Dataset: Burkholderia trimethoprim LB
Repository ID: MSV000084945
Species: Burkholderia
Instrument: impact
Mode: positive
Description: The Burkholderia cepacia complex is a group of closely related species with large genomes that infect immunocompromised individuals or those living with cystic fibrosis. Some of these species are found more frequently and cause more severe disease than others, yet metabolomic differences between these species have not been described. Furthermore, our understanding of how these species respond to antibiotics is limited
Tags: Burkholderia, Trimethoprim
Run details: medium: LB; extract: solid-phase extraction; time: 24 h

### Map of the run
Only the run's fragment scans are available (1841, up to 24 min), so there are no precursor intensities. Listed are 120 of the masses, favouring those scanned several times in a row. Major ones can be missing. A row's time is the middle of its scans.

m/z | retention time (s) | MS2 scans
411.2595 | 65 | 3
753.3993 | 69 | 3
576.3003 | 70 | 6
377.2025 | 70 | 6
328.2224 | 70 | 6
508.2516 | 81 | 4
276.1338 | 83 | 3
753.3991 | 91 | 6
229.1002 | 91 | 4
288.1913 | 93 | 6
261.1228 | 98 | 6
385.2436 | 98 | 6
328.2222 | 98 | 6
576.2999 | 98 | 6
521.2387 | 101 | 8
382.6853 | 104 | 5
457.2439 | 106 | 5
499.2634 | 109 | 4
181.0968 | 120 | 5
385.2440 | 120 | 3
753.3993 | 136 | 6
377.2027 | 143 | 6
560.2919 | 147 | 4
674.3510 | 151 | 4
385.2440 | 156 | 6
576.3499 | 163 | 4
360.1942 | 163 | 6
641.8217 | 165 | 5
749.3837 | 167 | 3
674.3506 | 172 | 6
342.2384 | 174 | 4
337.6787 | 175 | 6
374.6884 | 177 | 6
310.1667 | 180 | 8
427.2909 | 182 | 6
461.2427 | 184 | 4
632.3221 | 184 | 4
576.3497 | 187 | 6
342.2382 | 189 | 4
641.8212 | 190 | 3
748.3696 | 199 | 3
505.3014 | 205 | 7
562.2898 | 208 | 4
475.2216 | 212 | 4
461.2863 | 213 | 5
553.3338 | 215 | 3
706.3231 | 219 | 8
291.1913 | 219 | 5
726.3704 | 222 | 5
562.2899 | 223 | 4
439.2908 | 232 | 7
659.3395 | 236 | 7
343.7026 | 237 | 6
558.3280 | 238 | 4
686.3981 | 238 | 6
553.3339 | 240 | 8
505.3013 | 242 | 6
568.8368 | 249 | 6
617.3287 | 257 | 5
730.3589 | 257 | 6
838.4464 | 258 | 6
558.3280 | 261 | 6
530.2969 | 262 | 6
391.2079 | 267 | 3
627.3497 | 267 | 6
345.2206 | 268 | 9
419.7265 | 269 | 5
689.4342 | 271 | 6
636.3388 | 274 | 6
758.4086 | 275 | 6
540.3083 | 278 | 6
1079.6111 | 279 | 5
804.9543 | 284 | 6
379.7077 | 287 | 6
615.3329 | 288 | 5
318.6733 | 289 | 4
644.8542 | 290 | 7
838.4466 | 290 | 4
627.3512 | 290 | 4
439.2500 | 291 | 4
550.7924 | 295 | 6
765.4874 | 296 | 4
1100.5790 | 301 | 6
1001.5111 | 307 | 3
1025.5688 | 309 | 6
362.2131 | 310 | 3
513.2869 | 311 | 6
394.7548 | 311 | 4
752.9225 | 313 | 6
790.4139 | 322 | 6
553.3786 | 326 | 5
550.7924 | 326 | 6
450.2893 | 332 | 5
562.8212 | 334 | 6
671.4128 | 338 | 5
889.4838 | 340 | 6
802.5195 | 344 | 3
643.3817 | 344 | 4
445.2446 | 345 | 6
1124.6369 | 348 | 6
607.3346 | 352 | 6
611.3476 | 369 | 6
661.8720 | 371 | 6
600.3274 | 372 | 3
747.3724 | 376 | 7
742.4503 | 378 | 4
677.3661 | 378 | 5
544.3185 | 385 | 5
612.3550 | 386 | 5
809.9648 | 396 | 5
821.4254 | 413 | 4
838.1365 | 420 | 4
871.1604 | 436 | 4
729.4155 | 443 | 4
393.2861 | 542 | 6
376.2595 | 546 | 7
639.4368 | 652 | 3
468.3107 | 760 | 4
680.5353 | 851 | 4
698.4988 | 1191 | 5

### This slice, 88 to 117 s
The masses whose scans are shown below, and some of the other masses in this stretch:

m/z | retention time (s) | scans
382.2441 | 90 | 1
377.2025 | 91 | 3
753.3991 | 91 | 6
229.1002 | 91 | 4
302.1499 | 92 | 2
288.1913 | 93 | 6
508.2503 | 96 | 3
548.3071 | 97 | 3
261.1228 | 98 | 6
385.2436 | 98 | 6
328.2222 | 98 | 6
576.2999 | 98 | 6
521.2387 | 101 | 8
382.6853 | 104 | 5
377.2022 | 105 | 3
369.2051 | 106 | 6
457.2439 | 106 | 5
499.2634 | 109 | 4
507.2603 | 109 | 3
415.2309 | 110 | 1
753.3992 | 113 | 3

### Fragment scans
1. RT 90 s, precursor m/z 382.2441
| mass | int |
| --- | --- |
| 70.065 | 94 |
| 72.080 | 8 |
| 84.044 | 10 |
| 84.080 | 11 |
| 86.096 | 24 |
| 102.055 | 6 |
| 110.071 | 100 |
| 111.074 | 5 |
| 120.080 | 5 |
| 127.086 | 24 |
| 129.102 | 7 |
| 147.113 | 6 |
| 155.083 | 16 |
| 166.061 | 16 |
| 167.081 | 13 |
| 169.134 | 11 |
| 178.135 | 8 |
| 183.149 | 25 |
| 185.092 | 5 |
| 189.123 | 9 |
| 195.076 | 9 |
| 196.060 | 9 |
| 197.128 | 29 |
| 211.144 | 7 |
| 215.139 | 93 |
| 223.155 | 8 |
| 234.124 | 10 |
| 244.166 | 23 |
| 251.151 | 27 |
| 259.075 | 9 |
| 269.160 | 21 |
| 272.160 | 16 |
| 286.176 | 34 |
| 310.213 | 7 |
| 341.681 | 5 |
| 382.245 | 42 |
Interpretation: Tentatively CCC(C)C(NC(=O)C(Cc1cnc[nH]1)NC(=O)C(N)CC(C)C)C(=O)O or a related isomer (C18H31N5O4, [M+H]+). Class: Polypeptides.
Peak assignments: 70.065 = C4H8N+ | 72.080 = C4H10N+ | 84.044 = C4H6NO+ | 84.080 = C5H10N+ | 86.096 = C5H12N+ | 102.055 = C4H8NO2+ | 110.071 = C5H8N3+ | 127.086 = C6H11N2O+ | 129.102 = C6H13N2O+ | 147.113 = C6H15N2O2+ | 166.061 = C7H8N3O2+ | 167.081 = C8H11N2O2+ | 169.134 = C9H17N2O+ | 185.092 = C8H13N2O3+ | 189.123 = C8H17N2O3+ | 195.076 = C9H11N2O3+ | 196.060 = C9H10NO4+ | 197.128 = C10H17N2O2+ | 211.144 = C11H19N2O2+ | 215.139 = C10H19N2O3+ | 223.155 = C11H19N4O+ | 234.124 = C12H16N3O2+ | 244.166 = C11H22N3O3+ | 251.151 = C12H19N4O2+ | 269.160 = C12H21N4O3+ | 272.160 = C12H22N3O4+ | 286.176 = C13H24N3O4+ (loss of C5H8N2) | 310.213 = C16H28N3O3+ (loss of C2H4N2O) | 382.245 = C18H32N5O4+ precursor

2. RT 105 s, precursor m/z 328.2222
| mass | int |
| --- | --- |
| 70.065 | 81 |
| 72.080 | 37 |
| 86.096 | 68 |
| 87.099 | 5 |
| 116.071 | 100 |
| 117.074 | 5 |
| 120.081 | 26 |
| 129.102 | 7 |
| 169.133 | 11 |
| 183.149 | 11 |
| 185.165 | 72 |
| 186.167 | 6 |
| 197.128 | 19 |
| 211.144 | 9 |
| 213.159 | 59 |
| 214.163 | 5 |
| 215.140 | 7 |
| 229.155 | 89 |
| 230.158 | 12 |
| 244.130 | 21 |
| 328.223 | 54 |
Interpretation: Ion C16H30N3O4+, likely [M+H]+ of C16H29N3O4; structure open. Class: Carboxylic acids and derivatives.
Structure candidates for C16H29N3O4 [M+H]+, most likely first: Ile-Val-Pro, CCC(C)C(N)C(=O)NC(C(=O)N1CCCC1C(=O)O)C(C)C 0.14 | Leu-Val-Pro, CC(C)CC(N)C(=O)NC(C(=O)N1CCCC1C(=O)O)C(C)C 0.06 | Val-Ile-Pro, CCC(C)C(NC(=O)C(N)C(C)C)C(=O)N1CCCC1C(=O)O 0.06 | other 0.74
Peak assignments: 70.065 = C4H8N+ | 72.080 = C4H10N+ | 86.096 = C5H12N+ | 116.071 = C5H10NO2+ | 129.102 = C6H13N2O+ | 169.133 = C9H17N2O+ | 185.165 = C10H21N2O+ | 197.128 = C10H17N2O2+ | 211.144 = C11H19N2O2+ | 213.159 = C11H21N2O2+ | 215.140 = C10H19N2O3+ | 229.155 = C11H21N2O3+ (loss of C5H9NO) | 244.130 = C10H18N3O4+ (loss of C6H12) | 328.223 = C16H30N3O4+ precursor

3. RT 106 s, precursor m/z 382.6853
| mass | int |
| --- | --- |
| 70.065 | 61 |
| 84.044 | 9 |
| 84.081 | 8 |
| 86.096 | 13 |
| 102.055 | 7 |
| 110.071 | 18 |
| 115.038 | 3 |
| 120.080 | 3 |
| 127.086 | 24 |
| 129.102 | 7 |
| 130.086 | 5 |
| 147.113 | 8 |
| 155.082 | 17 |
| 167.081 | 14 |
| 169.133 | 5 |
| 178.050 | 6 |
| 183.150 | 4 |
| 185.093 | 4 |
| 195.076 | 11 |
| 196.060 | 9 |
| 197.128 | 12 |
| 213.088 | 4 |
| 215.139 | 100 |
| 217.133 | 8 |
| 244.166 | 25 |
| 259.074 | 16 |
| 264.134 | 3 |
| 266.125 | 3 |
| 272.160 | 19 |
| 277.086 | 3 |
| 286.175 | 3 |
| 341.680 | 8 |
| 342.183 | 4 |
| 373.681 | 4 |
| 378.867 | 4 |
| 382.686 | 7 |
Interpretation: By mass alone: 129.102 C6H13N2O+, 102.055 C4H8NO2+, 86.096 C5H12N+, 84.081 C5H10N+, 84.044 C4H6NO+, 70.065 C4H8N+. Often a marker: 70.065 (proline immonium); isomers are possible.

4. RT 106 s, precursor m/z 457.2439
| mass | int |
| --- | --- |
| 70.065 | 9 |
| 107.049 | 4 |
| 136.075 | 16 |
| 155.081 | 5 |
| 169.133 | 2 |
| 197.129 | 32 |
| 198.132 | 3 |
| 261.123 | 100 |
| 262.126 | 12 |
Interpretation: Tentatively Mabetailiamide, CC(C)C1NC(=O)C2CCCN2C(=O)C(Cc2ccc(O)cc2)NC(=O)C2CCCN2C1=O or a related isomer (C24H32N4O5, [M+H]+). Class: Carboxylic acids and derivatives.
Peak assignments: 70.065 = C4H8N+ | 107.049 = C7H7O+ | 136.075 = C8H10NO+ | 155.081 = C7H11N2O2+ | 197.129 = C10H17N2O2+ | 261.123 = C14H17N2O3+

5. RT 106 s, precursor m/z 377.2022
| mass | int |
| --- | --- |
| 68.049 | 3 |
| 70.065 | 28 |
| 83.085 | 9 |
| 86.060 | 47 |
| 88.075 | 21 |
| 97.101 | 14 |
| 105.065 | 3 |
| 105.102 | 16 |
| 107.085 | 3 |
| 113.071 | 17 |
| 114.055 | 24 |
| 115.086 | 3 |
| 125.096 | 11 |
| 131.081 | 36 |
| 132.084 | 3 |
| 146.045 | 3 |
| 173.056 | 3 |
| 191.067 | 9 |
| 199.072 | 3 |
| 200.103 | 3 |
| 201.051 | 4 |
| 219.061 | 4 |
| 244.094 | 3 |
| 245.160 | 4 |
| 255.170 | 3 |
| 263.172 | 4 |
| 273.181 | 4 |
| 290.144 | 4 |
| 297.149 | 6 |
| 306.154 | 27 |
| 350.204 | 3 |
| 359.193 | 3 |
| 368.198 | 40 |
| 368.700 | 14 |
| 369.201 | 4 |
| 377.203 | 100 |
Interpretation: By mass alone: 125.096 C8H13O+, 115.086 C5H11N2O+, 114.055 C5H8NO2+, 113.071 C5H9N2O+, 107.085 C8H11+, 105.102 C4H13N2O+, 105.065 C3H9N2O2+, 97.101 C7H13+, 88.075 C4H10NO+, 86.060 C4H8NO+, 83.085 C6H11+, 70.065 C4H8N+, 68.049 C4H6N+. Often a marker: 70.065 (proline immonium); isomers are possible.

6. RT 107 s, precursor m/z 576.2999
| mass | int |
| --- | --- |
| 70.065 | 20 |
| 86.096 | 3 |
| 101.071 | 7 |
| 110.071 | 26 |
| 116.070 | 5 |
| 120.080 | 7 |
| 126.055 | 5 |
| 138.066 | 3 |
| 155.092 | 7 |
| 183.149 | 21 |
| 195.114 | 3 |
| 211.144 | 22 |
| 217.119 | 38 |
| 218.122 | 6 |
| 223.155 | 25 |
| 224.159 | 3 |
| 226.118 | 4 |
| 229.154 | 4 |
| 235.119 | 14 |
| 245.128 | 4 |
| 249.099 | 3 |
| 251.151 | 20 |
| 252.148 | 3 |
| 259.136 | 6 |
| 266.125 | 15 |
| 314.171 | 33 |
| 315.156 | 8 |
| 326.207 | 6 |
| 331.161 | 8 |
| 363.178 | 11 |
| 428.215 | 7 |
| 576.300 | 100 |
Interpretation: Tentative composition C28H42N5O8+. This scan alone may not settle the call.
Peak assignments: 70.065 = C4H8N+ | 86.096 = C5H12N+ | 101.071 = C4H9N2O+ | 110.071 = C5H8N3+ | 116.070 = C5H10NO2+ | 126.055 = C6H8NO2+ | 138.066 = C6H8N3O+ | 155.092 = C6H11N4O+ | 195.114 = C10H15N2O2+ | 211.144 = C11H19N2O2+ | 217.119 = C9H17N2O4+ | 223.155 = C11H19N4O+ | 226.118 = C10H16N3O3+ | 229.154 = C11H21N2O3+ | 235.119 = C11H15N4O2+ | 245.128 = C14H17N2O2+ | 251.151 = C12H19N4O2+ | 252.148 = C16H18N3+ | 259.136 = C19H17N+• | 314.171 = C14H24N3O5+ | 315.156 = C14H23N2O6+ | 326.207 = C16H28N3O4+ | 331.161 = C13H23N4O6+ | 428.215 = C18H30N5O7+ | 576.300 = C28H42N5O8+ precursor

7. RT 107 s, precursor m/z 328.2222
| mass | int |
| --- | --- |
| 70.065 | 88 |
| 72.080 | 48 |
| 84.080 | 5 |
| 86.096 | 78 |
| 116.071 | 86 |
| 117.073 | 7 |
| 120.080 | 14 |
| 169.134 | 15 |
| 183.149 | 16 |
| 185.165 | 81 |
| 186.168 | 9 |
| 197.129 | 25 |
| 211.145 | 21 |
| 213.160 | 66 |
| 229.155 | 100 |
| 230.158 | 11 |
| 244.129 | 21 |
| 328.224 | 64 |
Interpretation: Ion C16H30N3O4+, likely [M+H]+ of C16H29N3O4; structure open. Class: Carboxylic acids and derivatives.
Structure candidates for C16H29N3O4 [M+H]+, most likely first: Ile-Val-Pro, CCC(C)C(N)C(=O)NC(C(=O)N1CCCC1C(=O)O)C(C)C 0.14 | Leu-Val-Pro, CC(C)CC(N)C(=O)NC(C(=O)N1CCCC1C(=O)O)C(C)C 0.06 | Val-Ile-Pro, CCC(C)C(NC(=O)C(N)C(C)C)C(=O)N1CCCC1C(=O)O 0.06 | other 0.74
Peak assignments: 70.065 = C4H8N+ | 72.080 = C4H10N+ | 84.080 = C5H10N+ | 86.096 = C5H12N+ | 116.071 = C5H10NO2+ | 169.134 = C9H17N2O+ | 185.165 = C10H21N2O+ | 197.129 = C10H17N2O2+ | 211.145 = C11H19N2O2+ | 213.160 = C11H21N2O2+ | 229.155 = C11H21N2O3+ (loss of C5H9NO) | 244.129 = C10H18N3O4+ (loss of C6H12) | 328.224 = C16H30N3O4+ precursor

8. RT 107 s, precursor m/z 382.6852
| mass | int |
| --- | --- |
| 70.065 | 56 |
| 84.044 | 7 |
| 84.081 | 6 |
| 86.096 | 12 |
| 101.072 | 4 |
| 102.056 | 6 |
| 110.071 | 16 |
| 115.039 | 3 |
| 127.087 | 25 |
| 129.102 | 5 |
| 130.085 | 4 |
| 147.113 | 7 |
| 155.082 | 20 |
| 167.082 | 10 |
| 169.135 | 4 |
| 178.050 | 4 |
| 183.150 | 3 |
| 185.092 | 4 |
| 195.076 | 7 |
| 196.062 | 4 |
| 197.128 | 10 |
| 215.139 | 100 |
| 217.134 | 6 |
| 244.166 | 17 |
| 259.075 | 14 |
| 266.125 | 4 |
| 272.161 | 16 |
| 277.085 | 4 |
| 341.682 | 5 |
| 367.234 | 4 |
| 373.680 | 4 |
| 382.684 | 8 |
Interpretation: By mass alone: 102.056 C4H8NO2+, 86.096 C5H12N+, 84.081 C5H10N+, 84.044 C4H6NO+, 70.065 C4H8N+. Often a marker: 70.065 (proline immonium); isomers are possible.

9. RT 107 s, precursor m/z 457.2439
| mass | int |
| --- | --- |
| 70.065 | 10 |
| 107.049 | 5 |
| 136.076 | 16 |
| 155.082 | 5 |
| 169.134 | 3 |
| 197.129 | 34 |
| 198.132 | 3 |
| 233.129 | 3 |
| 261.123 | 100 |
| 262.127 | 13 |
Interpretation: Tentatively Mabetailiamide, CC(C)C1NC(=O)C2CCCN2C(=O)C(Cc2ccc(O)cc2)NC(=O)C2CCCN2C1=O or a related isomer (C24H32N4O5, [M+H]+). Class: Carboxylic acids and derivatives.
Peak assignments: 70.065 = C4H8N+ | 107.049 = C7H7O+ | 136.076 = C8H10NO+ | 155.082 = C7H11N2O2+ | 197.129 = C10H17N2O2+ | 261.123 = C14H17N2O3+

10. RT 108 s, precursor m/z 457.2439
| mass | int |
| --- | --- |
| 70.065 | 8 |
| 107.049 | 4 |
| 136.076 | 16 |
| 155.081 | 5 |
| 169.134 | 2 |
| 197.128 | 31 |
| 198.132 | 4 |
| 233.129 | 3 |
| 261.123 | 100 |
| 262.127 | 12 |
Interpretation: Tentatively Mabetailiamide, CC(C)C1NC(=O)C2CCCN2C(=O)C(Cc2ccc(O)cc2)NC(=O)C2CCCN2C1=O or a related isomer (C24H32N4O5, [M+H]+). Class: Carboxylic acids and derivatives.
Peak assignments: 70.065 = C4H8N+ | 107.049 = C7H7O+ | 136.076 = C8H10NO+ | 155.081 = C7H11N2O2+ | 197.128 = C10H17N2O2+ | 261.123 = C14H17N2O3+

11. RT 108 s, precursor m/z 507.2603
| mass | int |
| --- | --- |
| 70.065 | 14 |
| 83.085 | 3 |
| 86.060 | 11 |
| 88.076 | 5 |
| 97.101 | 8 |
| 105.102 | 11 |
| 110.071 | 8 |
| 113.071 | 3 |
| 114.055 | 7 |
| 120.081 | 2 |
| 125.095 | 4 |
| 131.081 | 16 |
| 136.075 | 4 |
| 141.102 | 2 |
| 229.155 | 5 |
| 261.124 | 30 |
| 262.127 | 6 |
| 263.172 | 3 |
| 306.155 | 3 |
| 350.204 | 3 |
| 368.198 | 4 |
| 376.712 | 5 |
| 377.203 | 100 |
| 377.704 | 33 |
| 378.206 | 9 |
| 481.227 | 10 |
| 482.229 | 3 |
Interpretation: By mass alone: 131.081 C5H11N2O2+, 114.055 C5H8NO2+, 105.102 C4H13N2O+, 97.101 C7H13+, 88.076 C4H10NO+, 86.060 C4H8NO+, 70.065 C4H8N+.

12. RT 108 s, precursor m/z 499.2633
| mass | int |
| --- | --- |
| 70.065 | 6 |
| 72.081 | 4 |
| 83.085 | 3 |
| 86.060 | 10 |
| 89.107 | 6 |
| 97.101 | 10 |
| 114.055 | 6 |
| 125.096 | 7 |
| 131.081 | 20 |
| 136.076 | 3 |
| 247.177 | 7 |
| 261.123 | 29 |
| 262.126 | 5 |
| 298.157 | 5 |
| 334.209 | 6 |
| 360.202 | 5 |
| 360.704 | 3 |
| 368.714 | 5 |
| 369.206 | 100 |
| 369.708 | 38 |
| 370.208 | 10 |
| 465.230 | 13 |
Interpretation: By mass alone: 131.081 C5H11N2O2+, 114.055 C5H8NO2+, 97.101 C7H13+, 89.107 C4H13N2+, 86.060 C4H8NO+, 70.065 C4H8N+.

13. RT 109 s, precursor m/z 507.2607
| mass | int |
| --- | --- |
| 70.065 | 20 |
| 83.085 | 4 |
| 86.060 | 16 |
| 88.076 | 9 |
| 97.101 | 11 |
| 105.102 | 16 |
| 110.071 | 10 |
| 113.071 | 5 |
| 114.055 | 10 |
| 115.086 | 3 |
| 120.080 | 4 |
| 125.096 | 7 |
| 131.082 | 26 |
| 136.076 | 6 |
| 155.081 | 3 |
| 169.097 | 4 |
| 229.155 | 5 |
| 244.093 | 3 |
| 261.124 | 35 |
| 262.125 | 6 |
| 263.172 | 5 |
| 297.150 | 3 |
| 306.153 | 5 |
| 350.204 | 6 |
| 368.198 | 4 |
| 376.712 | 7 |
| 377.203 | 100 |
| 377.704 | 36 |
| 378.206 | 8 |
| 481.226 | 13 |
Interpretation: Tentative composition C25H39N4O5S+. This spectrum alone may not be enough to confirm it.
Peak assignments: 70.065 = C4H8N+ | 86.060 = C4H8NO+ | 88.076 = C4H10NO+ | 97.101 = C7H13+ | 105.102 = C4H13N2O+ | 110.071 = C5H8N3+ | 113.071 = C5H9N2O+ | 114.055 = C5H8NO2+ | 125.096 = C8H13O+ | 131.082 = C5H11N2O2+ | 136.076 = C8H10NO+ | 169.097 = C8H13N2O2+ | 229.155 = C11H21N2O3+ | 261.124 = C14H17N2O3+ | 263.172 = C10H23N4O4+ | 306.153 = C17H24NO2S+ | 377.203 = C24H29N2S+

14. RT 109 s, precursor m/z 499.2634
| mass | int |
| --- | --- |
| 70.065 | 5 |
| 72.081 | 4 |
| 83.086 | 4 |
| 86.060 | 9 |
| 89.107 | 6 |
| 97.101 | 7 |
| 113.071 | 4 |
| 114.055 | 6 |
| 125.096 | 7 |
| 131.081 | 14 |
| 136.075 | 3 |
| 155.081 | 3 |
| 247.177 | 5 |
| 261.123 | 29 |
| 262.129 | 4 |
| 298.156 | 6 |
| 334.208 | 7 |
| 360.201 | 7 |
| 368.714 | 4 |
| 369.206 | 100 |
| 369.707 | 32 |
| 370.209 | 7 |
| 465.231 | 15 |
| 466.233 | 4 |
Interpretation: By mass alone: 125.096 C8H13O+, 114.055 C5H8NO2+, 97.101 C7H13+, 89.107 C4H13N2+, 86.060 C4H8NO+, 70.065 C4H8N+.

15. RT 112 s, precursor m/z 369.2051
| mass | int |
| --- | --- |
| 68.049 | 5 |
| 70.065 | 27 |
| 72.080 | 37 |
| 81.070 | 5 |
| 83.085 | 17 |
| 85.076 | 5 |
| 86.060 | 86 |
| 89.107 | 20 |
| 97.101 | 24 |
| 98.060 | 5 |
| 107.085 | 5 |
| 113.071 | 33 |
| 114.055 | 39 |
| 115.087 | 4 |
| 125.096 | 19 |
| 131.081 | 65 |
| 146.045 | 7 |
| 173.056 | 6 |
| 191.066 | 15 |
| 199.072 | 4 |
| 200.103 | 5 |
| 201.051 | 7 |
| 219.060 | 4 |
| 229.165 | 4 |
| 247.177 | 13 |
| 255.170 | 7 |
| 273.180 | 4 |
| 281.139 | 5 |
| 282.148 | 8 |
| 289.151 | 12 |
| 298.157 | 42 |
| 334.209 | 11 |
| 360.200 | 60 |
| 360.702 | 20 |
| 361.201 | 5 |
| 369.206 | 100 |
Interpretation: By mass alone: 131.081 C5H11N2O2+, 114.055 C5H8NO2+, 113.071 C5H9N2O+, 107.085 C8H11+, 97.101 C7H13+, 89.107 C4H13N2+, 86.060 C4H8NO+, 85.076 C4H9N2+, 83.085 C6H11+, 81.070 C6H9+, 72.080 C4H10N+, 70.065 C4H8N+, 68.049 C4H6N+. Often a marker: 70.065 (proline immonium); isomers are possible.

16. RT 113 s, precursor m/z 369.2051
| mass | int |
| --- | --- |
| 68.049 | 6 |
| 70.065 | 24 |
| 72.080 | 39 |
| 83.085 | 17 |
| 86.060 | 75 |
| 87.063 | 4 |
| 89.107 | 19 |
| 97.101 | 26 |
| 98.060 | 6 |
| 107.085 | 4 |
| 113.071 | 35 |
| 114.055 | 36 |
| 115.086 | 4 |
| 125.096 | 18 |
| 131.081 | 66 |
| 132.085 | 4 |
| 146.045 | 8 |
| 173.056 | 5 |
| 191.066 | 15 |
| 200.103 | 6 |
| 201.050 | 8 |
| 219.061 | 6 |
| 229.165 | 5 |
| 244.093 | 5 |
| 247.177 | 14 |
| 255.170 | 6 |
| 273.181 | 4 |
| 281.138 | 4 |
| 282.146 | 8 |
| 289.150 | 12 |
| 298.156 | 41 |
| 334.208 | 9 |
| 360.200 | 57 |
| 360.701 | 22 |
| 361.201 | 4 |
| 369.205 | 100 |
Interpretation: By mass alone: 131.081 C5H11N2O2+, 115.086 C5H11N2O+, 114.055 C5H8NO2+, 113.071 C5H9N2O+, 107.085 C8H11+, 97.101 C7H13+, 89.107 C4H13N2+, 86.060 C4H8NO+, 83.085 C6H11+, 72.080 C4H10N+, 70.065 C4H8N+, 68.049 C4H6N+. Often a marker: 70.065 (proline immonium); isomers are possible.

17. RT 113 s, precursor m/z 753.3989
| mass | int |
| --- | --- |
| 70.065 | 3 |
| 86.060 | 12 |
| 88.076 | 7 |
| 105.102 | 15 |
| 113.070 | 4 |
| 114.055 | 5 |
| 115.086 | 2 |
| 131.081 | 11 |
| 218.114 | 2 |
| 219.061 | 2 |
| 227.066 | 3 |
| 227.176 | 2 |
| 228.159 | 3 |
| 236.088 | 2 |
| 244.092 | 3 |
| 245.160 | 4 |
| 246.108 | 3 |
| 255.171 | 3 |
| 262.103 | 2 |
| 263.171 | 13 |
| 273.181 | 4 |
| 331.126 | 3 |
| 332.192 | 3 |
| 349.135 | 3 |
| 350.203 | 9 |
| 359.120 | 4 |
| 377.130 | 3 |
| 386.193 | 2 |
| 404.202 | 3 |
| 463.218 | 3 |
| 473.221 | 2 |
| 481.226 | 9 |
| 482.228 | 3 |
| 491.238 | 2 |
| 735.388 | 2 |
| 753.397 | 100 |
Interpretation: Precursor loses H2O to 735.388. By mass alone: 131.081 C5H11N2O2+, 115.086 C5H11N2O+, 114.055 C5H8NO2+, 113.070 C5H9N2O+, 105.102 C4H13N2O+, 88.076 C4H10NO+, 86.060 C4H8NO+, 70.065 C4H8N+. Often a marker: 70.065 (proline immonium); isomers are possible.

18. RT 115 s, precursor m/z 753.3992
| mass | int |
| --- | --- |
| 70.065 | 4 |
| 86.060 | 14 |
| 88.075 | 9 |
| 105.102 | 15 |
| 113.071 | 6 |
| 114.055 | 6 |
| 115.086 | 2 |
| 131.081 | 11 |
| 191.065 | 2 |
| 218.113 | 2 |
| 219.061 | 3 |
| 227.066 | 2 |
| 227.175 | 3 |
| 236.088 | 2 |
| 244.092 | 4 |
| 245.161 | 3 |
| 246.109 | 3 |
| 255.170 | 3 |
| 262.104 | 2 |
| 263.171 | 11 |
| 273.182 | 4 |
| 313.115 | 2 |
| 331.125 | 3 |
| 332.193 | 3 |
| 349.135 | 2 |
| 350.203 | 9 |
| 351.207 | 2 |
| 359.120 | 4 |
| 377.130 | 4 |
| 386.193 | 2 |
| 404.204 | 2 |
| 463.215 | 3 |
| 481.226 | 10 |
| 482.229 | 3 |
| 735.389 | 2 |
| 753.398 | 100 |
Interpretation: Precursor loses H2O to 735.389. By mass alone: 131.081 C5H11N2O2+, 115.086 C5H11N2O+, 114.055 C5H8NO2+, 113.071 C5H9N2O+, 105.102 C4H13N2O+, 88.075 C4H10NO+, 86.060 C4H8NO+, 70.065 C4H8N+. Often a marker: 70.065 (proline immonium); isomers are possible.

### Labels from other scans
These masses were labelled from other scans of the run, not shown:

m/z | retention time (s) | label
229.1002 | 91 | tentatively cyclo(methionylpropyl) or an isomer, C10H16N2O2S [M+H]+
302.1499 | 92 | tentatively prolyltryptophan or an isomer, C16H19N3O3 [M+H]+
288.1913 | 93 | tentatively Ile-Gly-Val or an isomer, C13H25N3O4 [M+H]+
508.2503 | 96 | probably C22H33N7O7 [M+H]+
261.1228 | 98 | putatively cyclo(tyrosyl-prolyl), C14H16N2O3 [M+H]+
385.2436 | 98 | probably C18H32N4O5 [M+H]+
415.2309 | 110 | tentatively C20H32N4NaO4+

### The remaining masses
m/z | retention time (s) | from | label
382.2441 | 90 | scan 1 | tentatively CCC(C)C(NC(=O)C(Cc1cnc[nH]1)NC(=O)C(N)CC(C)C)C(=O)O or an isomer, C18H31N5O4 [M+H]+
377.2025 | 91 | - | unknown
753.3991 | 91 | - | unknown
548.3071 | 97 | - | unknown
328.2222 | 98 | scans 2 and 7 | probably C16H29N3O4 [M+H]+
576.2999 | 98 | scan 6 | tentatively C28H42N5O8+
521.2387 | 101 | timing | probably [2M+H]+ of the molecule that gives 261.1228 (putatively cyclo(tyrosyl-prolyl))
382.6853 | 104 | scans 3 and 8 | unknown
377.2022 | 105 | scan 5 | unknown
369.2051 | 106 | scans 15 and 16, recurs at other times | unknown (perhaps background, or a peak's tail)
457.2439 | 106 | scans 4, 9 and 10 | tentatively Mabetailiamide or an isomer, C24H32N4O5 [M+H]+
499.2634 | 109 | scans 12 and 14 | unknown
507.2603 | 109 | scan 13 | tentatively C25H39N4O5S+
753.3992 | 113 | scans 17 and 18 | unknown

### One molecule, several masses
- At 98 s, 2 masses probably come from one molecule, putatively cyclo(tyrosyl-prolyl) (C14H16N2O3): 261.1228 [M+H]+ and 521.2387 [2M+H]+.